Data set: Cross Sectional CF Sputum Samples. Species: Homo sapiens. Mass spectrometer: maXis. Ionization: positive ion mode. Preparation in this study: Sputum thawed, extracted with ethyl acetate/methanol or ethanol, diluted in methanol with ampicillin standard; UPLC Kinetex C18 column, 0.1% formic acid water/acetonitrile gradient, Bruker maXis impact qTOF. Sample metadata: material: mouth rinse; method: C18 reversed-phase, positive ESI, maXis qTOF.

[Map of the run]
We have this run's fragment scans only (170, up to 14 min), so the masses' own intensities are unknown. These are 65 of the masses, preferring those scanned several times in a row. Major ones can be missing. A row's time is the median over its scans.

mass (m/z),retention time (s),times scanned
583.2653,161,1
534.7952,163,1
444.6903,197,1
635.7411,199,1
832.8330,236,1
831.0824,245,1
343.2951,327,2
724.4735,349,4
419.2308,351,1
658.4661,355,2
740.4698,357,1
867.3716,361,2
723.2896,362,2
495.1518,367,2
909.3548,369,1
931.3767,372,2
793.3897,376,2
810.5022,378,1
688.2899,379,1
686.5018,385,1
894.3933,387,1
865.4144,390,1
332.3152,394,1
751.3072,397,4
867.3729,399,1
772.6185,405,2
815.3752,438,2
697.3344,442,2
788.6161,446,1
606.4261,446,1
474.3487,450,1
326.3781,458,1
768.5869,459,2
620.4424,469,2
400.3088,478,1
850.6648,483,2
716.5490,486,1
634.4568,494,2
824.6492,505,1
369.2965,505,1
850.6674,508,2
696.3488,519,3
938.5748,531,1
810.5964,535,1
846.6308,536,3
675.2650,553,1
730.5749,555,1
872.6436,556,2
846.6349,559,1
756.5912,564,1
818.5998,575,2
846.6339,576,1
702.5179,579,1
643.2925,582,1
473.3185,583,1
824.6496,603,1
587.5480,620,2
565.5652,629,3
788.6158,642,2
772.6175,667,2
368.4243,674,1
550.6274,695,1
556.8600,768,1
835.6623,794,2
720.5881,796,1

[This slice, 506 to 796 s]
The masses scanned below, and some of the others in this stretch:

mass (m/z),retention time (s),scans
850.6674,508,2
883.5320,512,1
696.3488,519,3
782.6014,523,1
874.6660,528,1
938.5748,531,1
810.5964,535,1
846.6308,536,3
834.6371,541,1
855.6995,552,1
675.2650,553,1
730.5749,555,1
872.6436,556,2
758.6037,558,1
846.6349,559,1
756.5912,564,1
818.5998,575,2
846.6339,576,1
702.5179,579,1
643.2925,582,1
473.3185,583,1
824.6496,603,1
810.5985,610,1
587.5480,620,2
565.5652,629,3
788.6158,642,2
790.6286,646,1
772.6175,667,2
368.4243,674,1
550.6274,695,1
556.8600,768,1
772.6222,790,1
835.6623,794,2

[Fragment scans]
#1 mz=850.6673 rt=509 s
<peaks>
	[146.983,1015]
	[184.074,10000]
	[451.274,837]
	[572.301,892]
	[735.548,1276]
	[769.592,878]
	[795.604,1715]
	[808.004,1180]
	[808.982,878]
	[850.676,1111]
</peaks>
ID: Likely the lipid PC O-42:5 (C50H92NO7P, [M+H]+).
Assigned peaks: 850.676 precursor; 769.592 C48H82O5P+

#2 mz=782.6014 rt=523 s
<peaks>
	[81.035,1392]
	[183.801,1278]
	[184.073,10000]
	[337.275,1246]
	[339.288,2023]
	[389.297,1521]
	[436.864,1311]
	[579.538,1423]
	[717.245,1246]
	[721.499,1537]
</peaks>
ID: Best ion formula, uncertain: C43H86NNaO7P+. Another ion of the same compound would help confirm this.
Assigned peaks: 337.275 C21H37O3+

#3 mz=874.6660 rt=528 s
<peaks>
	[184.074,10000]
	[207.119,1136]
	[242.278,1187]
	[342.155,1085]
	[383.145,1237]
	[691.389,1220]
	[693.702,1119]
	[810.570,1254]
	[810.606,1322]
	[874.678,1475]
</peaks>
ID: Tentatively the lipid PC O-44:7 (C52H92NO7P, [M+H]+).

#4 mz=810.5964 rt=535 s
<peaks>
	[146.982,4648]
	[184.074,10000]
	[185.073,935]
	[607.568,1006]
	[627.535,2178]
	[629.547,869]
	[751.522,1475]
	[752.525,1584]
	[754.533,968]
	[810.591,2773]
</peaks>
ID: Ion formula C44H86NNaO8P+; adduct and structure open. Class: Glycerophospholipids.
Assigned peaks: 810.591 precursor; 754.533 C40H78NNaO8P+ (loss of C4H8); 751.522 C41H77NaO8P+ (loss of C3H9N); 607.568 C39H75O4+; 146.982 C2H5NaO4P+

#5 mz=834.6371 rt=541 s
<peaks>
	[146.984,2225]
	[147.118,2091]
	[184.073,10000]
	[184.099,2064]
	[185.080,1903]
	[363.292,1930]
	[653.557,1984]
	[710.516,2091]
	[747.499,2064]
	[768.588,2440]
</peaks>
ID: Fragments with one fitting formula: 147.118 C11H15+.

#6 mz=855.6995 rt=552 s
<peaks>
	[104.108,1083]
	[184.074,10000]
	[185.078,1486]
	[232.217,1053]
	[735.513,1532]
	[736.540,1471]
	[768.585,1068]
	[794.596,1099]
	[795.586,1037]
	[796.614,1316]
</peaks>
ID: Best ion formula, uncertain: C49H96N2O7P+. A better scan would help confirm this.
Assigned peaks: 768.585 C44H83NO7P+ (loss of C5H13N); 104.108 C5H14NO+

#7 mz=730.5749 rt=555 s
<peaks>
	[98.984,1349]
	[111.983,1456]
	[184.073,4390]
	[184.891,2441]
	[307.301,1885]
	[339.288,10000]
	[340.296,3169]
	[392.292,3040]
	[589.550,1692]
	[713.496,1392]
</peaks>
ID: Best ion formula, uncertain: C41H81NO7P+.
Assigned peaks: 339.288 C21H39O3+; 307.301 C21H39O+; 98.984 H4O4P+

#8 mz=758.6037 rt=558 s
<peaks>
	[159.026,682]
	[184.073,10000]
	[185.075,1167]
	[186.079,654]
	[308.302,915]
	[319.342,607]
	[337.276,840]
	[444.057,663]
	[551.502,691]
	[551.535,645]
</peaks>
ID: Best ion formula, uncertain: C43H85NO7P+.
Assigned peaks: 551.502 C35H67O4+

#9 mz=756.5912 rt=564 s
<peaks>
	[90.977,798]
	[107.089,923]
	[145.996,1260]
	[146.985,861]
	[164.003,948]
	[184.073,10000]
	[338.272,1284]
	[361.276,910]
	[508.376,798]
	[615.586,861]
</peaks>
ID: Best ion formula, uncertain: C43H83NO7P+. Class: Glycerophospholipids.
Assigned peaks: 508.376 C26H55NO6P+; 146.985 C4H4O4P+

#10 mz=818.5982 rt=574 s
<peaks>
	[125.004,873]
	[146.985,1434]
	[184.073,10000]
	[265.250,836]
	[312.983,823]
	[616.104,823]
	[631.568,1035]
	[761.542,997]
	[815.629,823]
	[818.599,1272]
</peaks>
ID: Best ion formula, uncertain: C43H85N3O9P+.
Assigned peaks: 818.599 precursor; 761.542 C40H78N2O9P+ (loss of C3H7N); 146.985 C4H4O4P+

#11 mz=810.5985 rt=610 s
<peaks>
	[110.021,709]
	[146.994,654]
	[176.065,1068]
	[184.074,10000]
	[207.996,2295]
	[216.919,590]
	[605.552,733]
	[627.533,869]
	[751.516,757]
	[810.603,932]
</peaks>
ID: Lipid: PC 38:4 (C46H84NO8P, [M+H]+).
Assigned peaks: 810.603 precursor; 627.533 C41H71O4+; 605.552 C39H73O4+

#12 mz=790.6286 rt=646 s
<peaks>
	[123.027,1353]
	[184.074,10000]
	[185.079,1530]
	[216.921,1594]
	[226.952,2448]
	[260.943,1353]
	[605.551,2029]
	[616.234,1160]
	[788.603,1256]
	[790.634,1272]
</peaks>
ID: Best ion formula, uncertain: C44H89NO8P+.

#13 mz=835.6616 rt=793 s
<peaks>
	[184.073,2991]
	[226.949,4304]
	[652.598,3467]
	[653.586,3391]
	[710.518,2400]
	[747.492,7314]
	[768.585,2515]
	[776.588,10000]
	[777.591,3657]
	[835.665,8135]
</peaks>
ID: Best ion formula, uncertain: C47H93N2NaO6P+. Another ion of the same compound would help confirm this.
Assigned peaks: 835.665 precursor; 776.588 C44H84NNaO6P+ (loss of C3H9N)

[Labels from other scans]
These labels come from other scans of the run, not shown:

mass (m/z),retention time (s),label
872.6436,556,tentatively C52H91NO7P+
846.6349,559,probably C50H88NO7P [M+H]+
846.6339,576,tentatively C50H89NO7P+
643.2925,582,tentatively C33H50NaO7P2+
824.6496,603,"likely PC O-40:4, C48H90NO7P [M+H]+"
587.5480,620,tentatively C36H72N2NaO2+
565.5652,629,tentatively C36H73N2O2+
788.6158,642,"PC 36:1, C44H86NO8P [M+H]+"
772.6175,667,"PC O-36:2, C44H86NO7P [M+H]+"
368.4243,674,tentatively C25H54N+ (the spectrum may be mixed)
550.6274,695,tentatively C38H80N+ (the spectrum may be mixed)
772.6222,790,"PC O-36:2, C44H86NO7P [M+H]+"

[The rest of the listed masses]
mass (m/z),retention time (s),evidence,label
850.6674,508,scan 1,"likely PC O-42:5, C50H92NO7P [M+H]+"
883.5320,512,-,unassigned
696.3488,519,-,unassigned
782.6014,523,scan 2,tentatively C43H86NNaO7P+
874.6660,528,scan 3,"tentatively PC O-44:7, C52H92NO7P [M+H]+"
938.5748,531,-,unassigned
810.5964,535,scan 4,C44H86NNaO8P+
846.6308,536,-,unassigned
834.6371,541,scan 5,unassigned
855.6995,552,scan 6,tentatively C49H96N2O7P+
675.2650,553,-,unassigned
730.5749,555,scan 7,tentatively C41H81NO7P+
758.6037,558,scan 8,tentatively C43H85NO7P+
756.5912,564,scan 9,tentatively C43H83NO7P+
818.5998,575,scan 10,tentatively C43H85N3O9P+
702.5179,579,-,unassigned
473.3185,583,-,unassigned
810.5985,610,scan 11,"PC 38:4, C46H84NO8P [M+H]+"
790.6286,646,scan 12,tentatively C44H89NO8P+
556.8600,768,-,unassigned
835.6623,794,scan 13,tentatively C47H93N2NaO6P+